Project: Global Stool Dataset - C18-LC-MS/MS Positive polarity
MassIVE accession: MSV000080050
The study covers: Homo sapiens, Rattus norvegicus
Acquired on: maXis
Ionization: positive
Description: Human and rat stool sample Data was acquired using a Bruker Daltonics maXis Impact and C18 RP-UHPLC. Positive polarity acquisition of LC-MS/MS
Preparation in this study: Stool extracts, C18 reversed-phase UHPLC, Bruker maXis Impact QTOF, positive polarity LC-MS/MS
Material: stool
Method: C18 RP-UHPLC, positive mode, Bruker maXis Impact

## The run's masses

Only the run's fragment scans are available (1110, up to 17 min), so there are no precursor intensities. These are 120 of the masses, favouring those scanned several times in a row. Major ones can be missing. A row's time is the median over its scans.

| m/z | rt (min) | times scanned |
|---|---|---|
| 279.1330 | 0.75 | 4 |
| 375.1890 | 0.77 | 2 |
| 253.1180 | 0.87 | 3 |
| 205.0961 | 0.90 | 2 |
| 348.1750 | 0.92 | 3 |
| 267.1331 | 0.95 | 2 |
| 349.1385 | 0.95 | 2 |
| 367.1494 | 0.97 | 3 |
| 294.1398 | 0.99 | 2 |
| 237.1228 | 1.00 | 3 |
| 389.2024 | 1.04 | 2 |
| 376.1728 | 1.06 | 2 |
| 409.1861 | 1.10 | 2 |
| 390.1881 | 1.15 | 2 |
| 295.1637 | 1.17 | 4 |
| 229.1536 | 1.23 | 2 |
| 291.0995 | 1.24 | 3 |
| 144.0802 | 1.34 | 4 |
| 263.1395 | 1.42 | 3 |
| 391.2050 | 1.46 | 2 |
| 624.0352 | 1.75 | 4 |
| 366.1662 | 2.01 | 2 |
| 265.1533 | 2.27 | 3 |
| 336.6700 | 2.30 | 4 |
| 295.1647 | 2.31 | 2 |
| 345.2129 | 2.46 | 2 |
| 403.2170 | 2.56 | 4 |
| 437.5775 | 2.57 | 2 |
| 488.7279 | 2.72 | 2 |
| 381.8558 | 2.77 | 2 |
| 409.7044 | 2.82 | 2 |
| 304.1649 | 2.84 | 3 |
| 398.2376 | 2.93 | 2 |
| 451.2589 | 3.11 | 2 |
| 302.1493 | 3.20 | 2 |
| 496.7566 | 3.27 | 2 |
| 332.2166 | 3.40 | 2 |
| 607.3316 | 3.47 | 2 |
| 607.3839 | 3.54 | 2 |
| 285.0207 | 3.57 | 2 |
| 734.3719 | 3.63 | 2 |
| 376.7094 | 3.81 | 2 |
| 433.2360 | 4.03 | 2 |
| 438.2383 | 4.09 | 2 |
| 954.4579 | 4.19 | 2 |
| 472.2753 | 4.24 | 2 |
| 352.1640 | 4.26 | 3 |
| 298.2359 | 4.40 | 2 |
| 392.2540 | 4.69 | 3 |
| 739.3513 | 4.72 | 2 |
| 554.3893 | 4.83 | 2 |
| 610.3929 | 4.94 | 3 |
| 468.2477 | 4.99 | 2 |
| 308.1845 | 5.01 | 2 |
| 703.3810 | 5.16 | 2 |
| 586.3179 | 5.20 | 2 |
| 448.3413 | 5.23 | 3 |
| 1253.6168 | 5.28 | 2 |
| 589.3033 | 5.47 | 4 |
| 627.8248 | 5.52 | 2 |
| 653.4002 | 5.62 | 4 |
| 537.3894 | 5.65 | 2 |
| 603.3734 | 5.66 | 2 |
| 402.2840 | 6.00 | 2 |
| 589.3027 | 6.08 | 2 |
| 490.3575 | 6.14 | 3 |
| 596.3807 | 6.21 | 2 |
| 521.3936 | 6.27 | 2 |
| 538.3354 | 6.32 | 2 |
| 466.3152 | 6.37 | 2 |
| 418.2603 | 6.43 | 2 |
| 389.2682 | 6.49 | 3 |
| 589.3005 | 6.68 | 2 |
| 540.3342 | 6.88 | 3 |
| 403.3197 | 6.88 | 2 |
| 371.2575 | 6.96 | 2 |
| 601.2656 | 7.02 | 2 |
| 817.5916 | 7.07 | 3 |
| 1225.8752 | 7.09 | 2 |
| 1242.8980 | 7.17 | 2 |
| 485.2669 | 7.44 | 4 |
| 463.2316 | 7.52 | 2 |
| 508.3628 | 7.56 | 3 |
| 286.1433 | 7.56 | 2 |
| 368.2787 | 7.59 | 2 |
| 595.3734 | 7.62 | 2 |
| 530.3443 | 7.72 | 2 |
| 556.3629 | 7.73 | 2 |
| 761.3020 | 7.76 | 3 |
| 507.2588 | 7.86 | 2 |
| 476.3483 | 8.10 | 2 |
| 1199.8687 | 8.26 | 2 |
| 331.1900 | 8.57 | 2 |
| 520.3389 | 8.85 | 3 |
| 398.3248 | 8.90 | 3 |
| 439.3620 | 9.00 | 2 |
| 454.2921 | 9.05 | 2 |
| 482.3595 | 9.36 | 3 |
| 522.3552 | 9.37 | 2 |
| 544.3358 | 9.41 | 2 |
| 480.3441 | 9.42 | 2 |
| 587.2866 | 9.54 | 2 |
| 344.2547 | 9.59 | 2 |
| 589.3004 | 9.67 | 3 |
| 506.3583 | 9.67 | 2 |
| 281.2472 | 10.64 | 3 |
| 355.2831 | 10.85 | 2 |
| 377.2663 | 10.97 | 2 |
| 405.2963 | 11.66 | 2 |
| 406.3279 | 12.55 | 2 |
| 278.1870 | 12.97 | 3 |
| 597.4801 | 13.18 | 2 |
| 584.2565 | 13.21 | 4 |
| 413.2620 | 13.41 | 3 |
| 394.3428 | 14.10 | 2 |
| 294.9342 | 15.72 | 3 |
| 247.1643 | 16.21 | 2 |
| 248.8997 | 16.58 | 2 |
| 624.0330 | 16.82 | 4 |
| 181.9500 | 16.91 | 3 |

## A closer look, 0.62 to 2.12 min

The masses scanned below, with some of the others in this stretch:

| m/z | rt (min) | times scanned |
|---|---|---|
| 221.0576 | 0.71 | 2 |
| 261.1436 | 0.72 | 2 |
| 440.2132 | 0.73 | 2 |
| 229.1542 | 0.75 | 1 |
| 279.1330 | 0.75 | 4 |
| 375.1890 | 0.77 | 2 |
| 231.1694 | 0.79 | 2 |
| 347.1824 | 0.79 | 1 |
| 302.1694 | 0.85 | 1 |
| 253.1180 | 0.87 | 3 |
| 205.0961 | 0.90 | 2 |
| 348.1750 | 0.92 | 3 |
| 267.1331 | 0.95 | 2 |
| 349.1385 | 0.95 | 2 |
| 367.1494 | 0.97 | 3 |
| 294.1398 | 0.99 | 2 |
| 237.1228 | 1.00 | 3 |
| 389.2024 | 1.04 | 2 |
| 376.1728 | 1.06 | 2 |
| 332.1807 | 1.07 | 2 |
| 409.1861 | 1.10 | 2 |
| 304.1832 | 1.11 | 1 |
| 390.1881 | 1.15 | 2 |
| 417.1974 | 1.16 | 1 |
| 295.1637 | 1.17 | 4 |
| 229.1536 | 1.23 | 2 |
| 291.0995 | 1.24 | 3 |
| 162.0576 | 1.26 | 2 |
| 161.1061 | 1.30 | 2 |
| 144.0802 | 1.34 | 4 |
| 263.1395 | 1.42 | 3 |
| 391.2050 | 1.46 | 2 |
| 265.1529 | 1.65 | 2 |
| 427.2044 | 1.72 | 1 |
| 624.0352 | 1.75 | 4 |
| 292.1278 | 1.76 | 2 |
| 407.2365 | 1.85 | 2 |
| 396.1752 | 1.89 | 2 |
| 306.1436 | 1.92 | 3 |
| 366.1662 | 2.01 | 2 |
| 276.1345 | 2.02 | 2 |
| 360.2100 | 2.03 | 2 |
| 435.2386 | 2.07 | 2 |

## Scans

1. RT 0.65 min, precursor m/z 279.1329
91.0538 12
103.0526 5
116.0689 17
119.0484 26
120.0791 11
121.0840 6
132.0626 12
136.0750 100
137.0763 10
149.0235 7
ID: tyrosyl-proline, NC(Cc1ccc(O)cc1)C(=O)N1CCCC1C(=O)O or a close isomer (C14H18N2O4, [M+H]+).
Fragment ions:
- 91.0538: C7H7+
- 103.0526: C8H7+
- 116.0689: C5H10NO2+
- 119.0484: C8H7O+
- 120.0791: C8H10N+
- 136.0750: C8H10NO+
- 149.0235: C8H5O3+

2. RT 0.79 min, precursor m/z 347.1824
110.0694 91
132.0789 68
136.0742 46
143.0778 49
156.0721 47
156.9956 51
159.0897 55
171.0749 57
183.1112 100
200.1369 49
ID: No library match. Formula: undetermined. Low-mass fragments fit 171.0749 C7H11N2O3+.

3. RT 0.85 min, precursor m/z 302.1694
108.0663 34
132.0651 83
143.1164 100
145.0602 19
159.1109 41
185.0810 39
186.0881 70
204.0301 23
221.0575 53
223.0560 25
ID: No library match. Formula: undetermined. Low-mass fragments fit 132.0651 C5H10NO3+.

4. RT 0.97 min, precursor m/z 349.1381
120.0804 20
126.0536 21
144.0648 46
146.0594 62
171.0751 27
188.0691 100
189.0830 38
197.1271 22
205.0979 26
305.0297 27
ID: Composition C17H21N2O6+; not identified further. This ion alone may not settle the call.
Fragment ions:
- 120.0804: C8H10N+
- 126.0536: C6H8NO2+
- 144.0648: C6H10NO3+
- 146.0594: C9H8NO+
- 171.0751: C7H11N2O3+
- 188.0691: C11H10NO2+
- 197.1271: C10H17N2O2+

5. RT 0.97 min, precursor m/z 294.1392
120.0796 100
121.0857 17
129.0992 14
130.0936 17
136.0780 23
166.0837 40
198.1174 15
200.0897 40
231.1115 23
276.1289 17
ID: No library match. Formula: undetermined. Mass differences fit H2O to 276.1289.

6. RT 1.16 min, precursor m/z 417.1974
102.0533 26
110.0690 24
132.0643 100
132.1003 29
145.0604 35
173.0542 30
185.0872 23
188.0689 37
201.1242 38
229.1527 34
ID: Ion formula probably C17H29N4O8+.
Fragment ions:
- 132.0643: C5H10NO3+
- 132.1003: C6H14NO2+
- 145.0604: C5H9N2O3+
- 173.0542: C6H9N2O4+
- 188.0689: C11H10NO2+
- 201.1242: C12H15N3+•
- 229.1527: C11H21N2O3+
Chance of each structure for C17H28N4O8 [M+H]+:
- CCC(C)C(NC(=O)C(CC(=O)O)NC(=O)CN)C(=O)N1CC(O)CC1C(=O)O (in silico) (0.12)
- none of these (0.88)

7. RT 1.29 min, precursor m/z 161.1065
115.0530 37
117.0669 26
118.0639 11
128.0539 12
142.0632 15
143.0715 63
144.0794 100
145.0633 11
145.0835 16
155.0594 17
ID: [M+H]+ of C10H12N2, probably Tryptamine, NCCc1c[nH]c2ccccc12.
Fragment ions:
- 115.0530: C9H7+ (loss of CH6N2)
- 118.0639: C8H8N+ (loss of C2H5N)
- 143.0715: C10H9N+•
- 144.0794: C10H10N+ (loss of NH3)
Chance of each structure for C10H12N2 [M+H]+:
- Tryptamine, NCCc1c[nH]c2ccccc12 (0.80)
- none of these (0.20)

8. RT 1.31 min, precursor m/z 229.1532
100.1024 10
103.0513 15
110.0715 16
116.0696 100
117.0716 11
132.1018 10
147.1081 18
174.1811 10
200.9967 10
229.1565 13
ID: Likely formula C11H20N2O3 ([M+H]+, ion C11H21N2O3+). This scan alone may not settle the call.
Fragment ions:
- 116.0696: C5H10NO2+
- 132.1018: C6H14NO2+ (loss of C5H7NO)

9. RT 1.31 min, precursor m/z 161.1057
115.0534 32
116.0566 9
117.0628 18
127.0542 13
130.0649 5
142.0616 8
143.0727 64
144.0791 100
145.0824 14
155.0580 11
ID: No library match. Formula: undetermined. Mass differences fit NH3 to 144.0791. Low-mass fragments fit 130.0649 C9H8N+, 115.0534 C9H7+.

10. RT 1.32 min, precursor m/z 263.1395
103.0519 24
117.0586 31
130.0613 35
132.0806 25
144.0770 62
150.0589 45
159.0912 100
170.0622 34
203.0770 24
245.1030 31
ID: Ion formula probably C14H19N2O3+. This scan alone may not settle the call. Much of the strong signal is not assigned to this ion.

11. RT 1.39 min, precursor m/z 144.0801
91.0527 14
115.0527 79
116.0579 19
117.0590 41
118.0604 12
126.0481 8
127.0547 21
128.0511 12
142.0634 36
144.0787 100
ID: Appears at about the same time as scan 7, and the two masses fit one molecule, C10H12N2, as [M+H]+ there and [M+H-NH3]+ here. So this ion is probably C10H10N+.

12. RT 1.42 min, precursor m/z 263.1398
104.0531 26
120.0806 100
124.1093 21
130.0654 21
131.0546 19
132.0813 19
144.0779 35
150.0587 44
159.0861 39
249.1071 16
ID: Ion formula probably C14H19N2O3+. This scan alone may not settle the call. Much of the strong signal is not assigned to this ion.

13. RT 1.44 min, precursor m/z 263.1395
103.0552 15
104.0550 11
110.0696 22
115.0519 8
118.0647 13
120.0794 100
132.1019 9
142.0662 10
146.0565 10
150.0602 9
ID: Likely formula C14H18N2O3 ([M+H]+, ion C14H19N2O3+). This scan alone may not settle the call.
Fragment ions:
- 118.0647: C8H8N+
- 120.0794: C8H10N+
- 132.1019: C6H14NO2+

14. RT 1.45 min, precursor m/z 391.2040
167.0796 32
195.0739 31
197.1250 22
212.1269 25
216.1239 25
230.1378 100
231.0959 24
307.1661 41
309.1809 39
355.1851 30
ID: Likely formula C17H30N2O8 ([M+H]+, ion C17H31N2O8+). This scan alone may not settle the call.
Fragment ions:
- 167.0796: C8H11N2O2+
- 212.1269: C11H18NO3+
- 230.1378: C11H20NO4+
- 231.0959: C9H15N2O5+
- 309.1809: C16H25N2O4+
- 355.1851: C17H27N2O6+ (loss of 2 H2O)
Chance of each structure for C17H30N2O8 [M+H]+:
- CC(C)CC(NCC(=O)C(O)C(O)C(O)CO)C(=O)N1CCCC1C(=O)O (in silico) (0.10)
- CCC(C)C(NCC(=O)C(O)C(O)C(O)CO)C(=O)N1CCCC1C(=O)O (in silico) (0.03)
- none of these (0.87)

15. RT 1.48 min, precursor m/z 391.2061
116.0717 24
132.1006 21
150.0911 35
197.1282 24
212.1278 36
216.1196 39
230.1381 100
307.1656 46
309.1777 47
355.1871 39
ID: Likely formula C17H30N2O8 ([M+H]+, ion C17H31N2O8+).
Fragment ions:
- 132.1006: C6H14NO2+
- 150.0911: C9H12NO+
- 197.1282: C10H17N2O2+
- 212.1278: C11H18NO3+
- 230.1381: C11H20NO4+
- 309.1777: C16H25N2O4+
Chance of each structure for C17H30N2O8 [M+H]+:
- CC(C)CC(NCC(=O)C(O)C(O)C(O)CO)C(=O)N1CCCC1C(=O)O (in silico) (0.12)
- CCC(C)C(NCC(=O)C(O)C(O)C(O)CO)C(=O)N1CCCC1C(=O)O (in silico) (0.04)
- none of these (0.84)

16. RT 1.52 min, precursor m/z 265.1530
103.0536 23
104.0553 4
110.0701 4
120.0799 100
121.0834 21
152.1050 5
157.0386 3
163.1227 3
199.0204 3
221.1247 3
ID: Likely formula C14H20N2O3 ([M+H]+, ion C14H21N2O3+). This scan alone may not settle the call.
Fragment ions:
- 103.0536: C8H7+
- 120.0799: C8H10N+

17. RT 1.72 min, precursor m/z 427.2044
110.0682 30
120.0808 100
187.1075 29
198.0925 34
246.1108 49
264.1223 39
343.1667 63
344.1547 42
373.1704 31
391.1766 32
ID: Ion formula probably C20H31N2O8+. This scan alone may not settle the call.

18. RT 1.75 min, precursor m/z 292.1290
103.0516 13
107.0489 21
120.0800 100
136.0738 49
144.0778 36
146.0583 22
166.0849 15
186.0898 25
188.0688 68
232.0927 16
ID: Ion formula probably C14H18N3O4+.
Fragment ions:
- 107.0489: C7H7O+
- 120.0800: C8H10N+
- 146.0583: C9H8NO+
- 166.0849: C9H12NO2+
- 186.0898: C12H12NO+
- 188.0688: C11H10NO2+
Chance of each structure for C14H17N3O4 [M+H]+:
- NC(CO)C(=O)NC(Cc1c[nH]c2ccccc12)C(=O)O (0.20)
- none of these (0.80)

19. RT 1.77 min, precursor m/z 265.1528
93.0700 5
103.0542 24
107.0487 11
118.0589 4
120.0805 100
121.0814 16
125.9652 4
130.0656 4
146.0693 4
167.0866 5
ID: Likely formula C14H20N2O3 ([M+H]+, ion C14H21N2O3+).
Fragment ions:
- 93.0700: C7H9+
- 103.0542: C8H7+
- 107.0487: C7H7O+
- 120.0805: C8H10N+

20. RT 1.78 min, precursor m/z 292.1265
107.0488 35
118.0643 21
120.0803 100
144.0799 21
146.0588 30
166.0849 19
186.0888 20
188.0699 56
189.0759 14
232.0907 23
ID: Likely formula C14H17N3O4 ([M+H]+, ion C14H18N3O4+). This scan alone may not settle the call.
Fragment ions:
- 107.0488: C7H7O+
- 118.0643: C8H8N+
- 120.0803: C8H10N+
- 144.0799: C10H10N+
- 146.0588: C9H8NO+
- 166.0849: C9H12NO2+
- 188.0699: C11H10NO2+
Chance of each structure for C14H17N3O4 [M+H]+:
- NC(CO)C(=O)NC(Cc1c[nH]c2ccccc12)C(=O)O (0.18)
- none of these (0.82)

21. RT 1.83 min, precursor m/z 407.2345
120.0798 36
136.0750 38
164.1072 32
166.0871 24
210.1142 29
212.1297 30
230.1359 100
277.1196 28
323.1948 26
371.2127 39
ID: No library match. Formula: undetermined. Mass differences fit 2 H2O to 371.2127. Low-mass fragments fit 120.0798 C8H10N+.

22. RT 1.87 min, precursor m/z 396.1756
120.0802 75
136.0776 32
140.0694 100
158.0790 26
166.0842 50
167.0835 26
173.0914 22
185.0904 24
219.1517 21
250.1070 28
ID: Ion formula probably C18H26N3O7+. This spectrum alone may not be enough to confirm it.
Fragment ions:
- 120.0802: C8H10N+
- 140.0694: C7H10NO2+
- 167.0835: C13H11+
- 173.0914: C7H13N2O3+
- 185.0904: C8H13N2O3+
- 250.1070: C13H16NO4+

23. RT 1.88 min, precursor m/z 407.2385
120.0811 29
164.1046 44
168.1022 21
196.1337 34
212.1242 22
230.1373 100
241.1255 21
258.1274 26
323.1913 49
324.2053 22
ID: Ion formula probably C18H35N2O8+. This scan alone may not settle the call.

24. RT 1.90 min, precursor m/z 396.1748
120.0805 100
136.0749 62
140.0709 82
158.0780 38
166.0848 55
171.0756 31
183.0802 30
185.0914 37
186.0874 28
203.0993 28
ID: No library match. Formula: undetermined. Low-mass fragments fit 120.0805 C8H10N+.

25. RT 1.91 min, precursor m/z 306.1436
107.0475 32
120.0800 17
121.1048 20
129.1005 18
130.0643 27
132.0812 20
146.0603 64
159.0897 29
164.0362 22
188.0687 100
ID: Ion formula probably C15H20N3O4+.
Fragment ions:
- 120.0800: C8H10N+
- 129.1005: C6H13N2O+
- 130.0643: C9H8N+
- 146.0603: C9H8NO+
- 159.0897: C10H11N2+
- 188.0687: C11H10NO2+
Chance of each structure:
- Thr-Trp, CC(O)C(N)C(=O)NC(Cc1c[nH]c2ccccc12)C(=O)O as [M+H]+ (0.15)
- 3-(1H-indol-3-yl)-2-(3-oxobutanoylamino)propanoic acid, CC(=O)CC(=O)NC(Cc1c[nH]c2ccccc12)C(=O)O as [M+NH4]+ (0.04)
- none of these (0.81)

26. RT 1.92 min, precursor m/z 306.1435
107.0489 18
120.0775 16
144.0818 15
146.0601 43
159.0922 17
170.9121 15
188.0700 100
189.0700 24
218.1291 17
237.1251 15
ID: Ion formula probably C15H20N3O4+.
Fragment ions:
- 107.0489: C7H7O+
- 146.0601: C9H8NO+
- 188.0700: C11H10NO2+
- 218.1291: C14H18O2+•
Chance of each structure for C15H19N3O4 [M+H]+:
- Thr-Trp, CC(O)C(N)C(=O)NC(Cc1c[nH]c2ccccc12)C(=O)O (0.15)
- none of these (0.85)

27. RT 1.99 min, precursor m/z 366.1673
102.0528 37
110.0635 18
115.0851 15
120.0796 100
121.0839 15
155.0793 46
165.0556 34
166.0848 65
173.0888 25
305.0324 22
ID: Likely formula C17H23N3O6 ([M+H]+, ion C17H24N3O6+). This scan alone may not settle the call.
Fragment ions:
- 115.0851: C5H11N2O+
- 120.0796: C8H10N+
- 165.0556: C12H7N+•
- 166.0848: C9H12NO2+
Chance of each structure for C17H23N3O6 [M+H]+:
- Glu-Ala-Phe, CC(NC(=O)C(N)CCC(=O)O)C(=O)NC(Cc1ccccc1)C(=O)O (0.28)
- Ala-Glu-Phe, CC(N)C(=O)NC(CCC(=O)O)C(=O)NC(Cc1ccccc1)C(=O)O (0.12)
- none of these (0.60)

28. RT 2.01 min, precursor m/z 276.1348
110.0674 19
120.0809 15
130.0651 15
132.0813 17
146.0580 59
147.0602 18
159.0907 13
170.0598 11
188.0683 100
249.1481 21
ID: Likely formula C14H17N3O3 ([M+H]+, ion C14H18N3O3+). Much of the strong signal is not assigned to this ion.

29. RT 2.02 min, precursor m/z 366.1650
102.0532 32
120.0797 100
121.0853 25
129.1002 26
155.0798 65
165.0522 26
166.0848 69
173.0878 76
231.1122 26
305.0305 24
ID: Likely formula C17H23N3O6 ([M+H]+, ion C17H24N3O6+).
Fragment ions:
- 120.0797: C8H10N+
- 155.0798: C7H11N2O2+
- 165.0522: C7H7N3O2+•
- 166.0848: C9H12NO2+
- 231.1122: C13H15N2O2+

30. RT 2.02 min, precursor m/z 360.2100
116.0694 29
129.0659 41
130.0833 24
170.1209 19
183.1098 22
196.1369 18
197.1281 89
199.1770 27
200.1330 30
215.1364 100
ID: Ion formula probably C16H30N3O6+. This scan alone may not settle the call.
Fragment ions:
- 116.0694: C5H10NO2+
- 129.0659: C5H9N2O2+
- 197.1281: C10H17N2O2+
- 215.1364: C10H19N2O3+

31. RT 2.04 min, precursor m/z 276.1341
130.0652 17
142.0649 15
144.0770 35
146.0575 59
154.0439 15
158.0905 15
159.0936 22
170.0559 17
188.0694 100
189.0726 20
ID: Ion formula probably C14H18N3O3+. Class: Carboxylic acids and derivatives.
Fragment ions:
- 130.0652: C9H8N+
- 142.0649: C10H8N+
- 158.0905: C6H12N3O2+
- 170.0559: C6H8N3O3+
- 188.0694: C11H10NO2+ (loss of C3H8N2O)
Chance of each structure for C14H17N3O3 [M+H]+:
- Alanyl-tryptophan, CC(N)C(=O)NC(Cc1c[nH]c2ccccc12)C(=O)O (0.37)
- CNCC(=O)NC(Cc1c[nH]c2ccccc12)C(=O)O (0.06)
- tryptophylalanine, CC(NC(=O)C(N)Cc1c[nH]c2ccccc12)C(=O)O (0.05)
- none of these (0.52)

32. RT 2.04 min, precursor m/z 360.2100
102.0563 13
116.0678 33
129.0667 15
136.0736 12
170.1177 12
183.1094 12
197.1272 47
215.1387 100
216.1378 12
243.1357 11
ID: Ion formula probably C16H30N3O6+. This scan alone may not settle the call.
Fragment ions:
- 170.1177: C9H16NO2+
- 197.1272: C10H17N2O2+
- 215.1387: C10H19N2O3+
- 216.1378: C14H18NO+
- 243.1357: C14H17N3O+•

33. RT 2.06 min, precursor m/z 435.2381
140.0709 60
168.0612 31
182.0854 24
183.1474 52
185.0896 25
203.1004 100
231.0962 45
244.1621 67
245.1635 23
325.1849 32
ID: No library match. Formula: undetermined. Low-mass fragments fit 140.0709 C7H10NO2+.

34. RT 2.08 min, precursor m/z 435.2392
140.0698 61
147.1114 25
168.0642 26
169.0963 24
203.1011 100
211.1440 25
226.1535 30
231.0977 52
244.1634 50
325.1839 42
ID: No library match. Formula: undetermined. Low-mass fragments fit 147.1114 C6H15N2O2+.

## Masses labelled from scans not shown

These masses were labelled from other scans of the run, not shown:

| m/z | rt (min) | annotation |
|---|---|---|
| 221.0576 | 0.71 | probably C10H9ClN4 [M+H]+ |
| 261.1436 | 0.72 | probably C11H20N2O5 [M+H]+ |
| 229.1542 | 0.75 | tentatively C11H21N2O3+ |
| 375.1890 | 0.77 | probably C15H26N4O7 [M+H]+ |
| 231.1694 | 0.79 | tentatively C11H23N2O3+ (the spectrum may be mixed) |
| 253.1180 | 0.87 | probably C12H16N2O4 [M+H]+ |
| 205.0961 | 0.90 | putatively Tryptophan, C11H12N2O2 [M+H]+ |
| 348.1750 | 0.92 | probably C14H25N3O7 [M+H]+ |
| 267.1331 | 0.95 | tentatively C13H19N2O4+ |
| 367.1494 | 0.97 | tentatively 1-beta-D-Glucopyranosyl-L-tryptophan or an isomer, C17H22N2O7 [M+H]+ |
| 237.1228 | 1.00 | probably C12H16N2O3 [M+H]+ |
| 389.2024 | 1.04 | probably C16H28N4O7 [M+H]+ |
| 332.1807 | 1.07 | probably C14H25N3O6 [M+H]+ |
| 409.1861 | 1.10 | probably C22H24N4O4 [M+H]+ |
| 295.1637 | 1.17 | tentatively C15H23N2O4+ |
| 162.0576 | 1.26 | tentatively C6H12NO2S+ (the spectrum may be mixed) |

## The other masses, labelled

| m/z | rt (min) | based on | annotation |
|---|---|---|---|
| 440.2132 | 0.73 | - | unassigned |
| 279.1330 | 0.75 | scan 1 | tyrosyl-proline or an isomer, C14H18N2O4 [M+H]+ |
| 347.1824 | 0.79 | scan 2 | unassigned |
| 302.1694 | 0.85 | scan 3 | unassigned |
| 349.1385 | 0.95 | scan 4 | probably C17H21N2O6+ |
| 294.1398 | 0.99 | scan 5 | unassigned |
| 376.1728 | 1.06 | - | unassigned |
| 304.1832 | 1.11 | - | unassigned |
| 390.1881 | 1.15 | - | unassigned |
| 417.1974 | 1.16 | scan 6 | tentatively C17H29N4O8+ |
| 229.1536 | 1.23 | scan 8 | probably C11H20N2O3 [M+H]+ |
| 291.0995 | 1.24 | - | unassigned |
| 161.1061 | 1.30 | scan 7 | likely Tryptamine, C10H12N2 [M+H]+ |
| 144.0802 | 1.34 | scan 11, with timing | probably [M+H-NH3]+ of the molecule that gives 161.1061 (likely Tryptamine) |
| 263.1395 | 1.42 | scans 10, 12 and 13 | probably C14H18N2O3 [M+H]+ |
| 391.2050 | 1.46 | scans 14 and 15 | probably C17H30N2O8 [M+H]+ |
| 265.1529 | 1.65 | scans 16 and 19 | probably C14H20N2O3 [M+H]+ |
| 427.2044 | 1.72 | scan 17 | tentatively C20H31N2O8+ |
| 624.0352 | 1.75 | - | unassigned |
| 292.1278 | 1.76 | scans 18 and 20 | probably C14H17N3O4 [M+H]+ |
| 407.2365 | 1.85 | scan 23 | tentatively C18H35N2O8+ |
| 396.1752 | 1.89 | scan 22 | tentatively C18H26N3O7+ |
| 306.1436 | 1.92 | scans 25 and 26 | tentatively C15H20N3O4+ |
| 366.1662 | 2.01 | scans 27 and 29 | probably C17H23N3O6 [M+H]+ |
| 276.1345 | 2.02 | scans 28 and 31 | probably C14H17N3O3 [M+H]+ (the spectrum may be mixed) |
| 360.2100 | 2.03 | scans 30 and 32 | tentatively C16H30N3O6+ |
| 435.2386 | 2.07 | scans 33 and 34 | unassigned |

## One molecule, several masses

- At 1.30 min, 2 masses probably come from one molecule, likely Tryptamine (C10H12N2): 161.1061 [M+H]+ and 144.0802 [M+H-NH3]+.